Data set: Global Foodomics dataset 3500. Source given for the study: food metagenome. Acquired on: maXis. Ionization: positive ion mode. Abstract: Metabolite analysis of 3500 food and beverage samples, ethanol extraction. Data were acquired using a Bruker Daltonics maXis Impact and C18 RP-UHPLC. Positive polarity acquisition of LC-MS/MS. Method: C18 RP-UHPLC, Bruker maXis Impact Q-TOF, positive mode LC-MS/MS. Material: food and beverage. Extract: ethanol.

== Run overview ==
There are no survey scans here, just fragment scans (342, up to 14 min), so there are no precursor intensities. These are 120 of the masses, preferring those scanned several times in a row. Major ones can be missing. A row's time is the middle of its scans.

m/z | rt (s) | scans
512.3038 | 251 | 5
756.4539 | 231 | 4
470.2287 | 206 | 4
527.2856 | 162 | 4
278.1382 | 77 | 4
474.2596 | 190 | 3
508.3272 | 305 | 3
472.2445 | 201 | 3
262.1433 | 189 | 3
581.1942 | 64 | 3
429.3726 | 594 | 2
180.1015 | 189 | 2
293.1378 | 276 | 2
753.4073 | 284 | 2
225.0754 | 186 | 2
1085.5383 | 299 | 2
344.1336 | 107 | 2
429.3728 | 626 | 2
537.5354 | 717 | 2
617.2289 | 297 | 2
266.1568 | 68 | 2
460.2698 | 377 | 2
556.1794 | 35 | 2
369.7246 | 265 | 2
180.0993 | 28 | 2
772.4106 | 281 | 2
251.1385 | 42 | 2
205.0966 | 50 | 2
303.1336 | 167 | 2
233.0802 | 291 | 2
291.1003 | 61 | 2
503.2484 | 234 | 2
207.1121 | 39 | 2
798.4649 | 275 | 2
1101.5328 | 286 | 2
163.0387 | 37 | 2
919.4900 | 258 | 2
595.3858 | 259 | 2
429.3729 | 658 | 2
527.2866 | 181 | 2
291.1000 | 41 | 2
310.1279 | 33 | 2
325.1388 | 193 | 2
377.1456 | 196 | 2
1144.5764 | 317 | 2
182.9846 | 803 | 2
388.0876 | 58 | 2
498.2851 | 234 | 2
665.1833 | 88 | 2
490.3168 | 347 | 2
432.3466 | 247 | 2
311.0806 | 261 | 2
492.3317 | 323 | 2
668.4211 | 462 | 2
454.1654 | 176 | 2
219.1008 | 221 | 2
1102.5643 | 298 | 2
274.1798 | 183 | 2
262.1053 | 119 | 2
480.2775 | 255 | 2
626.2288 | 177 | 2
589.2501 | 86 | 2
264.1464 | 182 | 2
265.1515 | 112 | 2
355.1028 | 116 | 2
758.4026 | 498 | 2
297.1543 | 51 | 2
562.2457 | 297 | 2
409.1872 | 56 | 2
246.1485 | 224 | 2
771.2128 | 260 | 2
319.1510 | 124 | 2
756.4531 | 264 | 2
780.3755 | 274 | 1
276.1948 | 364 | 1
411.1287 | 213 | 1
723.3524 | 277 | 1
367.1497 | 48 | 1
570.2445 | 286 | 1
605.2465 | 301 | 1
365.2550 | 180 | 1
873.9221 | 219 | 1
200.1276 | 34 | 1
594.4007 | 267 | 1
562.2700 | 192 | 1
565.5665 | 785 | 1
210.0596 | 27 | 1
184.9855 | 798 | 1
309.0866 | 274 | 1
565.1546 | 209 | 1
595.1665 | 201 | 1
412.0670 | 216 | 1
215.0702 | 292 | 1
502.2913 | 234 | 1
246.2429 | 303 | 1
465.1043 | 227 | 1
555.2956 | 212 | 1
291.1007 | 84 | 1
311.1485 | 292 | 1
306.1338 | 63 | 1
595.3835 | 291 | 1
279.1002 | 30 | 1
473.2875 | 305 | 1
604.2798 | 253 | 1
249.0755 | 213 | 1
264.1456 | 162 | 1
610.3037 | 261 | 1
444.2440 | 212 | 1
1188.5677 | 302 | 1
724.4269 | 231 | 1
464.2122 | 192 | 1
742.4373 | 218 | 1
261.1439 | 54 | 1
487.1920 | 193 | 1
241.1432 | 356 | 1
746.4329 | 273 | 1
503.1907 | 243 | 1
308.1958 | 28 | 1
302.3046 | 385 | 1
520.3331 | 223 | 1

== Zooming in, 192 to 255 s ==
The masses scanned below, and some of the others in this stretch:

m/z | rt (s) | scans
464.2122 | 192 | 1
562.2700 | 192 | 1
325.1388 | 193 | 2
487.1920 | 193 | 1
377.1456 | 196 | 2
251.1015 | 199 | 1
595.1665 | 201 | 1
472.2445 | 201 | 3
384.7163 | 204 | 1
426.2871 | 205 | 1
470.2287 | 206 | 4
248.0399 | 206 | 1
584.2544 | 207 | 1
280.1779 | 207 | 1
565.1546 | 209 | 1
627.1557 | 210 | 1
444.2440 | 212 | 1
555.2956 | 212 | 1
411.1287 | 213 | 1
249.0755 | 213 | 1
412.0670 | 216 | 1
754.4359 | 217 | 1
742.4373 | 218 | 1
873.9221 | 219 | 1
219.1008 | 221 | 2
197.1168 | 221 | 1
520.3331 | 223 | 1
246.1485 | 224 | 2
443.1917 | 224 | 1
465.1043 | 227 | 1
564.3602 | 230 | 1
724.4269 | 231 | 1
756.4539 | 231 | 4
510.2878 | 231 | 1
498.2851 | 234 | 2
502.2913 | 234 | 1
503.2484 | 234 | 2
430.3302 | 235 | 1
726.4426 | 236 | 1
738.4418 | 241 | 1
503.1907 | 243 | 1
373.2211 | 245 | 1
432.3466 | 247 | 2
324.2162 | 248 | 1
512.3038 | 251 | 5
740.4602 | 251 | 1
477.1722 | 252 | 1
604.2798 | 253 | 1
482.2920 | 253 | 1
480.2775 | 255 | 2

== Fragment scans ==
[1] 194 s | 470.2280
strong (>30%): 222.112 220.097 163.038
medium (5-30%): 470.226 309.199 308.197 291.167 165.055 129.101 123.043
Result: Best ion formula, uncertain: C25H32N3O6+. A better scan would help confirm this.
Chance of each structure for C25H31N3O6 [M+H]+: Di-caffeoyl-spermidine, O=C(C=Cc1ccc(O)c(O)c1)NCCCCNCCCNC(=O)C=Cc1ccc(O)c(O)c1: 0.29 | NCCCCN(CCCNC(=O)C=Cc1ccc(O)c(O)c1)C(=O)C=Cc1ccc(O)c(O)c1: 0.07 | NCCCN(CCCCNC(=O)C=Cc1ccc(O)c(O)c1)C(=O)C=Cc1ccc(O)c(O)c1: 0.04 | something else: 0.60
Assigned peaks: 123.043 C7H7O2+ | 163.038 C9H7O3+ | 165.055 C9H9O3+ | 220.097 C12H14NO3+ | 222.112 C12H16NO3+ | 308.197 C18H28O4+• | 470.226 C25H32N3O6+ (precursor)

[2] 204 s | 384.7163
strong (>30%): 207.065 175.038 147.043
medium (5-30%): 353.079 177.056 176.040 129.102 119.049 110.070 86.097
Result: Low-mass fragments fit 129.102 C6H13N2O+, 86.097 C5H12N+. No formula scored well. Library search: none.

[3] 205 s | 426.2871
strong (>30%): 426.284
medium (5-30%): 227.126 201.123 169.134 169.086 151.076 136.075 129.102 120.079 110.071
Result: Low-mass fragments fit 169.134 C9H17N2O+, 151.076 C9H11O2+, 129.102 C6H13N2O+. No formula scored well. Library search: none.

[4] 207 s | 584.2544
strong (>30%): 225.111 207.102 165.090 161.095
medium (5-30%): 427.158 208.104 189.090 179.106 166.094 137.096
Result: C24H42NO15+; most likely C24H38O15 as [M+NH4]+. No structure assigned.
Assigned peaks: 137.096 C9H13O+ | 161.095 C11H13O+ | 165.090 C10H13O2+ | 179.106 C11H15O2+ | 189.090 C12H13O2+ | 207.102 C12H15O3+ | 225.111 C12H17O4+

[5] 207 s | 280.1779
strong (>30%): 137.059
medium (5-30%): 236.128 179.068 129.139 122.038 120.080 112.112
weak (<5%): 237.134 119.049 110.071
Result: Low-mass fragments fit 129.139 C7H17N2+, 120.080 C8H10N+, 112.112 C7H14N+. No formula scored well. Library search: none.

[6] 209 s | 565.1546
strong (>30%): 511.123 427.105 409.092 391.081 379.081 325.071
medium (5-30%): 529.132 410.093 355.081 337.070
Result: Mass differences fit 2 H2O to 529.132, 3 H2O to 511.123. No formula scored well. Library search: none.

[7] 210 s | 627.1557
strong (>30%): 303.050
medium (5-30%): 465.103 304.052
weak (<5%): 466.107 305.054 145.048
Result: C27H31O17+; most likely C27H30O17 as [M+H]+. No structure assigned. Class: Flavonoids.
Chance of each structure for C27H30O17 [M+H]+: q-Gal-glu, O=c1c(OC2OC(CO)C(O)C(O)C2O)c(-c2ccc(O)c(O)c2)oc2cc(OC3OC(CO)C(O)C(O)C3O)cc(O)c12: 0.24 | Quercetin 3-gentiobioside, O=c1c(OC2OC(COC3OC(CO)C(O)C(O)C3O)C(O)C(O)C2O)c(-c2ccc(O)c(O)c2)oc2cc(O)cc(O)c12: 0.07 | Quercetin 3-O-sophoroside, O=c1c(OC2OC(CO)C(O)C(O)C2OC2OC(CO)C(O)C(O)C2O)c(-c2ccc(O)c(O)c2)oc2cc(O)cc(O)c12: 0.07 | Quercetin-3,4'-O-di-beta-glucoside, O=c1c(OC2OC(CO)C(O)C(O)C2O)c(-c2ccc(OC3OC(CO)C(O)C(O)C3O)c(O)c2)oc2cc(O)cc(O)c12: 0.04 | Quercetin 3-beta-laminaribioside, O=c1c(OC2OC(CO)C(O)C(OC3OC(CO)C(O)C(O)C3O)C2O)c(-c2ccc(O)c(O)c2)oc2cc(O)cc(O)c12: 0.04 | something else: 0.54
Assigned peaks: 303.050 C15H11O7+ | 465.103 C21H21O12+ (loss of C6H10O5)

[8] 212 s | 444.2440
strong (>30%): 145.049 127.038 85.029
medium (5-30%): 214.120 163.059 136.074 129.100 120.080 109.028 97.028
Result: Best ion formula, uncertain: C18H38NO11+.
Chance of each structure for C18H34O11 [M+NH4]+: CCCCCCOC1OC(CO)C(OC2OC(CO)C(O)C(O)C2O)C(O)C1O: 0.34 | CC(C)(C)CCOC1OC(COC2OC(CO)C(O)C(O)C2O)C(O)C(O)C1O: 0.05 | CC(C)(C)CCOC1OC(CO)C(O)C(O)C1OC1OC(CO)C(O)C(O)C1O: 0.04 | Hexyl-glucopyranosyl-(1--> 2)-glucopyranoside, CCCCCCOC1OC(CO)C(O)C(O)C1OC1OC(CO)C(O)C(O)C1O: 0.03 | CCCCCCOC1C(O)OC(CO)C(OC2OC(CO)C(O)C(O)C2O)C1O: 0.03 | something else: 0.51
Assigned peaks: 85.029 C4H5O2+ | 97.028 C5H5O2+ | 109.028 C6H5O2+ | 127.038 C6H7O3+ | 145.049 C6H9O4+ | 163.059 C6H11O5+

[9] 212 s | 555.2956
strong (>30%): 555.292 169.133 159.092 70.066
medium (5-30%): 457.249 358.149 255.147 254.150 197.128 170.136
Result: Low-mass fragments fit 70.066 C4H8N+. No formula scored well. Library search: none.

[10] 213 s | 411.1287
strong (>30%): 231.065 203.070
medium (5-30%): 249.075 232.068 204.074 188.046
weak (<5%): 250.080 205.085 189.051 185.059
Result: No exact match. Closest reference: Tinnevellin glucoside, COc1cc(OC2OC(CO)C(O)C(O)C2O)cc2cc(C)c(C(C)=O)c(O)c12 ([M+H]+ 409.1493), shifted by +1.9793 (+O -CH2). That gives C19H22O10 ([M+H]+). The scaffold is a hypothesis.
Assigned peaks: 188.046 C11H8O3+• | 203.070 C12H11O3+ | 205.085 C12H13O3+ | 231.065 C13H11O4+ (loss of C6H12O6) | 249.075 C13H13O5+ (loss of C6H10O5)

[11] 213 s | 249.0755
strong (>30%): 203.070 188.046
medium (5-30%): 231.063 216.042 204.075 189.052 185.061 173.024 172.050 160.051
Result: C13H13O5+; most likely C13H12O5 as [M+H]+. No structure assigned.
Chance of each structure for C13H12O5 [M+H]+: 3-(4,7-dimethoxy-1-benzofuran-5-yl)prop-2-enoic acid, COc1c(C=CC(=O)O)cc(OC)c2occc12: 0.06 | Coriandrone E, COc1c2c(cc3occc13)C(O)C(C)OC2=O: 0.05 | something else: 0.89
Assigned peaks: 160.051 C10H8O2+• | 188.046 C11H8O3+• | 203.070 C12H11O3+ (loss of CH2O2)

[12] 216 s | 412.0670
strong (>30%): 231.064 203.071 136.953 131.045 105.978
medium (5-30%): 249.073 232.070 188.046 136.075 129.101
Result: No formula scored well. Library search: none.

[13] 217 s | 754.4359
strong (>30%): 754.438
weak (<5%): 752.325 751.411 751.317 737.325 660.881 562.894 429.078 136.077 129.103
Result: Best ion formula, uncertain: C39H64NO13+. Another ion of the same compound would help confirm this.

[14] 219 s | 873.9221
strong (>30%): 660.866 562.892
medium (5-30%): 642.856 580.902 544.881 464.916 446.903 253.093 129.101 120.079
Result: No formula scored well. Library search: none.

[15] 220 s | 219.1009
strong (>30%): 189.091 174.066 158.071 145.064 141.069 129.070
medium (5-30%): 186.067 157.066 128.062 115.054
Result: Ion formula C13H15O3+; adduct and structure open.
Assigned peaks: 115.054 C9H7+ (loss of C4H8O3) | 128.062 C10H8+• | 129.070 C10H9+ (loss of C3H6O3) | 141.069 C11H9+ (loss of C2H6O3) | 145.064 C10H9O+ (loss of C3H6O2) | 158.071 C11H10O+• | 174.066 C11H10O2+• | 186.067 C12H10O2+• | 189.091 C12H13O2+ (loss of CH2O)

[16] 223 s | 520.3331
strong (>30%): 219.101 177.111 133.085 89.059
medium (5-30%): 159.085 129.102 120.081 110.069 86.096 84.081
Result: [M+NH4]+ of C22H46O12, probably undecaethylene glycol, OCCOCCOCCOCCOCCOCCOCCOCCOCCOCCOCCO.
Chance of each structure for C22H46O12 [M+NH4]+: undecaethylene glycol, OCCOCCOCCOCCOCCOCCOCCOCCOCCOCCOCCO: 0.81 | something else: 0.19
Assigned peaks: 89.059 C4H9O2+ (*CCOCCO) | 133.085 C6H13O3+ (*CCOCCOCCO) | 177.111 C8H17O4+ (*CCOCCOCCOCCO) | 219.101 C13H15O3+

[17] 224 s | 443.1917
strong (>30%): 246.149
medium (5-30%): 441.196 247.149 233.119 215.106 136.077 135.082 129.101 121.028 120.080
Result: Low-mass fragments fit 120.080 C8H10N+. No formula scored well. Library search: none.

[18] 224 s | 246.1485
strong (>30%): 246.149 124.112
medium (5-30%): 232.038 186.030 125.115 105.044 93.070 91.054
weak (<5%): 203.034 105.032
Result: Ion formula C15H20NO2+; adduct and structure open. A better scan would help confirm this.
Assigned peaks: 91.054 C7H7+ (loss of C8H13NO2) | 93.070 C7H9+ (loss of C8H11NO2) | 124.112 C8H14N+ (loss of C7H6O2) | 246.149 C15H20NO2+ (precursor)

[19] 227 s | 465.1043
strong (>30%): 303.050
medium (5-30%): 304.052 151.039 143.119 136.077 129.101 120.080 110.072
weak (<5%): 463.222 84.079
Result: Mass differences fit C6H10O5 to 303.050. Low-mass fragments fit 120.080 C8H10N+. No formula scored well. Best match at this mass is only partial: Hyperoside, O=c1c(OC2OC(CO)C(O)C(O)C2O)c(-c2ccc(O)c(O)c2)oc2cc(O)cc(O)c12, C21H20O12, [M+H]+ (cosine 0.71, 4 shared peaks).

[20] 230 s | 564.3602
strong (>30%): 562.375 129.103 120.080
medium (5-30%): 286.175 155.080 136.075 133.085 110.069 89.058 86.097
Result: Best ion formula, uncertain: C24H54NO13+. A better scan would help confirm this. Some main peaks are unassigned, so the spectrum may be mixed.

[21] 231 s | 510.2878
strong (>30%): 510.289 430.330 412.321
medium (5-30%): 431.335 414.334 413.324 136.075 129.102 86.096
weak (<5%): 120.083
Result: Mass differences fit SO3 to 430.330. Low-mass fragments fit 86.096 C5H12N+. No formula scored well. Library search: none.

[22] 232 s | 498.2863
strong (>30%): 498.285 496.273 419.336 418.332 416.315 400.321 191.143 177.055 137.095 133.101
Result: Low-mass fragments fit 133.101 C10H13+. Formula candidates: C26H44NO6S+ 0.36. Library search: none.

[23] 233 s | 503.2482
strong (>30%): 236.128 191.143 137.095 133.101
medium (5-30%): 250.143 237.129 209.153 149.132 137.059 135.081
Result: Ion formula C24H39O11+; adduct and structure open. Class: Fatty Acyls.
Assigned peaks: 133.101 C10H13+ | 135.081 C9H11O+ | 137.059 C8H9O2+ | 137.095 C9H13O+ | 149.132 C11H17+ | 191.143 C13H19O+ | 209.153 C13H21O2+

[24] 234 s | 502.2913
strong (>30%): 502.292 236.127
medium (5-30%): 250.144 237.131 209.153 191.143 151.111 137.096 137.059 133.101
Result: Low-mass fragments fit 133.101 C10H13+. Formula candidates: C27H40N3O6+ 0.36. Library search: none.

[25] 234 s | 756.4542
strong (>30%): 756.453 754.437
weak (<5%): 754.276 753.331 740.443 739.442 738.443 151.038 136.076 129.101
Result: Mass differences fit H2O to 738.443. Formula candidates: C39H66NO13+ 0.56. Top candidate: [M+H]+ of C39H65NO13. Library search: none.

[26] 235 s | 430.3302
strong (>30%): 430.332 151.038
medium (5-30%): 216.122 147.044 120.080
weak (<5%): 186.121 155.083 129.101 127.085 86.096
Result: Ion formula C27H44NO3+; adduct and structure open.
Assigned peaks: 86.096 C5H12N+ | 120.080 C8H10N+ | 147.044 C9H7O2+ | 151.038 C8H7O3+ | 430.332 C27H44NO3+ (precursor)

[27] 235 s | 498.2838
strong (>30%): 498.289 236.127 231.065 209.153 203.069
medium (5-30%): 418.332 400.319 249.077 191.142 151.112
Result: Best ion formula, uncertain: C29H40NO6+.
Assigned peaks: 151.112 C10H15O+ | 191.142 C13H19O+ | 203.069 C12H11O3+ | 209.153 C13H21O2+ | 231.065 C13H11O4+ | 236.127 C13H18NO3+ | 249.077 C16H11NO2+• | 498.289 C29H40NO6+ (precursor)

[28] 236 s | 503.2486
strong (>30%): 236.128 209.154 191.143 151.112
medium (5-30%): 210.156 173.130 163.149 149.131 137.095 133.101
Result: Low-mass fragments fit 151.112 C10H15O+, 149.131 C11H17+, 133.101 C10H13+. No formula scored well. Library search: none.

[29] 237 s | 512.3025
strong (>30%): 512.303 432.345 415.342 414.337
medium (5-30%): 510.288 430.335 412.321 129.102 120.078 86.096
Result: C27H46NO6S+; most likely C27H45NO6S as [M+H]+. No structure assigned. Class: Steroids and steroid derivatives.
Assigned peaks: 86.096 C5H12N+ | 414.337 C27H44NO2+ (loss of H2O4S) | 432.345 C27H46NO3+ (loss of SO3) | 512.303 C27H46NO6S+ (precursor)

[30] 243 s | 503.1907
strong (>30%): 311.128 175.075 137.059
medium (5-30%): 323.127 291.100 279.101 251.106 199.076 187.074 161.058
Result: Ion formula C26H31O10+; adduct and structure open. Class: 2-arylbenzofuran flavonoids.
Assigned peaks: 137.059 C8H9O2+ | 161.058 C10H9O2+ | 175.075 C11H11O2+ | 187.074 C12H11O2+ | 199.076 C13H11O2+ | 251.106 C17H15O2+ | 279.101 C18H15O3+ | 291.100 C19H15O3+ | 311.128 C19H19O4+ (loss of C7H12O6) | 323.127 C20H19O4+ (loss of C6H12O6)

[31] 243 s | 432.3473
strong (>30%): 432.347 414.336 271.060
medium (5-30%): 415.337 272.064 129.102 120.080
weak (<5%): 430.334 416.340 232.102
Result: Best ion formula, uncertain: C27H46NO3+. Some main peaks are unassigned, so the spectrum may be mixed.

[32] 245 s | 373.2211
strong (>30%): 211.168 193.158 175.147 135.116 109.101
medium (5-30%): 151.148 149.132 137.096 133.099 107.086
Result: C19H33O7+; most likely C19H32O7 as [M+H]+. No structure assigned. Class: Fatty Acyls.
Chance of each structure for C19H32O7 [M+H]+: CC1=CC(=O)CC(C)(C)C1CCC(C)OC1OC(CO)C(O)C(O)C1O: 0.12 | something else: 0.88
Assigned peaks: 107.086 C8H11+ | 109.101 C8H13+ | 135.116 C10H15+ | 137.096 C9H13O+ | 149.132 C11H17+ | 151.148 C11H19+ | 175.147 C13H19+ (loss of C6H14O7) | 193.158 C13H21O+ (loss of C6H12O6) | 211.168 C13H23O2+ (loss of C6H10O5)

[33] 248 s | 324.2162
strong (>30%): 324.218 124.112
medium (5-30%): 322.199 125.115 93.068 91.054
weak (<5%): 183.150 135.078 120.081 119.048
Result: Formula candidates: C18H30NO4+ 0.76. Top candidate: [M+H]+ of C18H29NO4. If C18H30NO4+: peaks explained: 124.112 C8H14N+, 91.054 C7H7+. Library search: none.

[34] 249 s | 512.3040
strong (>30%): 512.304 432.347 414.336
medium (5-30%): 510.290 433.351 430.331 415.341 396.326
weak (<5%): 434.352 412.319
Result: C27H46NO6S+; most likely C27H45NO6S as [M+H]+. No structure assigned. Class: Steroids and steroid derivatives.
Chance of each structure for C27H45NO6S [M+H]+: CC1CCC2N(C1)CC1C3CC4C(CC(O)C5CC(OS(=O)(=O)O)CCC54C)C3CCC1C2(C)O (in silico): 0.15 | something else: 0.85
Assigned peaks: 396.326 C24H46NOS+ (loss of C3O5) | 412.319 C27H42NO2+ | 414.336 C27H44NO2+ (loss of H2O4S) | 430.331 C27H44NO3+ (loss of H2O3S) | 432.347 C27H46NO3+ (loss of SO3) | 512.304 C27H46NO6S+ (precursor)

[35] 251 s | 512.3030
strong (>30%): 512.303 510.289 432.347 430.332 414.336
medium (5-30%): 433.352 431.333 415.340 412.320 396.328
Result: C27H46NO6S+; most likely C27H45NO6S as [M+H]+. No structure assigned. Class: Steroids and steroid derivatives.
Assigned peaks: 396.328 C24H46NOS+ (loss of C3O5) | 412.320 C27H42NO2+ | 414.336 C27H44NO2+ (loss of H2O4S) | 430.332 C27H44NO3+ (loss of H2O3S) | 432.347 C27H46NO3+ (loss of SO3) | 512.303 C27H46NO6S+ (precursor)

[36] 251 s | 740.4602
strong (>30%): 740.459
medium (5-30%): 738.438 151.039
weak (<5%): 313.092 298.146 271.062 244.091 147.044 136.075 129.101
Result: Best ion formula, uncertain: C32H70NO17+. A better scan would help confirm this.

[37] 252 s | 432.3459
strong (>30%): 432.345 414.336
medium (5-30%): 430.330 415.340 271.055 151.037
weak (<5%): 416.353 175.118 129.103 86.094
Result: Best ion formula, uncertain: C27H46NO3+. May be an in-source fragment.

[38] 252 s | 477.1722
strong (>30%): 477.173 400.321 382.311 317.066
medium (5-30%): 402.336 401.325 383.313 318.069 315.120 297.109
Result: C22H30NaO10+; most likely C22H30O10 as [M+Na]+. No structure assigned.

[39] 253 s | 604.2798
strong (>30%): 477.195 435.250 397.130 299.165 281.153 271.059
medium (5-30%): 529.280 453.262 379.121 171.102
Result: Low-mass fragments fit 171.102 C9H15O3+. No formula scored well. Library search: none.

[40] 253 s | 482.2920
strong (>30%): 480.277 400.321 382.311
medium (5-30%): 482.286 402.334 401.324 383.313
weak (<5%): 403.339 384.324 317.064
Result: Formula candidates: C26H44NO5S+ 0.45. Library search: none.

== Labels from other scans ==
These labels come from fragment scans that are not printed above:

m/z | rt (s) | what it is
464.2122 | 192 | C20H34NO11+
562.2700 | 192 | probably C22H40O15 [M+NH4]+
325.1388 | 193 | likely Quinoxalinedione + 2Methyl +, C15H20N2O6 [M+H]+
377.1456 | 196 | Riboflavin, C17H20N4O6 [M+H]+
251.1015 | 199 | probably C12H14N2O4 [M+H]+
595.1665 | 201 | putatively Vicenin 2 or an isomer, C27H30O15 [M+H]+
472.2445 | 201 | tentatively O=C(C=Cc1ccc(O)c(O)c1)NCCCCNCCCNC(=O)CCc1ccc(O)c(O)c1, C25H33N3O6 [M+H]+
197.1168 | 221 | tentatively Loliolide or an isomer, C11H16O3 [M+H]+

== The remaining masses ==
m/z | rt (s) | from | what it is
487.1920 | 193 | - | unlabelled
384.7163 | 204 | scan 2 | unlabelled
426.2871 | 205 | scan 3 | unlabelled
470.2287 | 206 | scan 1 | tentatively C25H32N3O6+
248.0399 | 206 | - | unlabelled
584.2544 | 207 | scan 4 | probably C24H38O15 [M+NH4]+
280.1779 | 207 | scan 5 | unlabelled
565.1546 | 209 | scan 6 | unlabelled
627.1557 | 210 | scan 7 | probably C27H30O17 [M+H]+
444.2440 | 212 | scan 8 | tentatively C18H38NO11+
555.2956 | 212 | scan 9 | unlabelled
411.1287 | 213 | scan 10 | probably C19H22O10 [M+H]+
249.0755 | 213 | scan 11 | probably C13H12O5 [M+H]+
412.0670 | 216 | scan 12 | unlabelled
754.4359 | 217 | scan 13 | tentatively C39H64NO13+
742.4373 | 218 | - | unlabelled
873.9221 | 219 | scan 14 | unlabelled
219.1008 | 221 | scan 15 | C13H15O3+
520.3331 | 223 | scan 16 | likely undecaethylene glycol, C22H46O12 [M+NH4]+, usually a lab contaminant
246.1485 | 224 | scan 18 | probably C15H20NO2+
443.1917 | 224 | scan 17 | unlabelled
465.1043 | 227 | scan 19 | unlabelled
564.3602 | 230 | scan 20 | tentatively C24H54NO13+ (the spectrum may be mixed)
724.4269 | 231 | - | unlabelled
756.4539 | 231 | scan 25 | unlabelled
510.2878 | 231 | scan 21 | unlabelled
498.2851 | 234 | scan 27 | tentatively C29H40NO6+
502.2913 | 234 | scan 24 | unlabelled
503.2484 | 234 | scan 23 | C24H39O11+
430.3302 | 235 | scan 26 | C27H44NO3+
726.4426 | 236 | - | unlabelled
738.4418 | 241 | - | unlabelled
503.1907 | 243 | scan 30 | C26H31O10+
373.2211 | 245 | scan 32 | probably C19H32O7 [M+H]+
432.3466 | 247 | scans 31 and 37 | tentatively C27H46NO3+ (the spectrum may be mixed)
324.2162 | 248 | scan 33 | unlabelled
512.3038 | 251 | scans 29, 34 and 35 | probably C27H45NO6S [M+H]+
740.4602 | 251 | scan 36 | tentatively C32H70NO17+
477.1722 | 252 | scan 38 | probably C22H30O10 [M+Na]+
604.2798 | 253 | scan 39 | unlabelled
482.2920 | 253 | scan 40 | unlabelled
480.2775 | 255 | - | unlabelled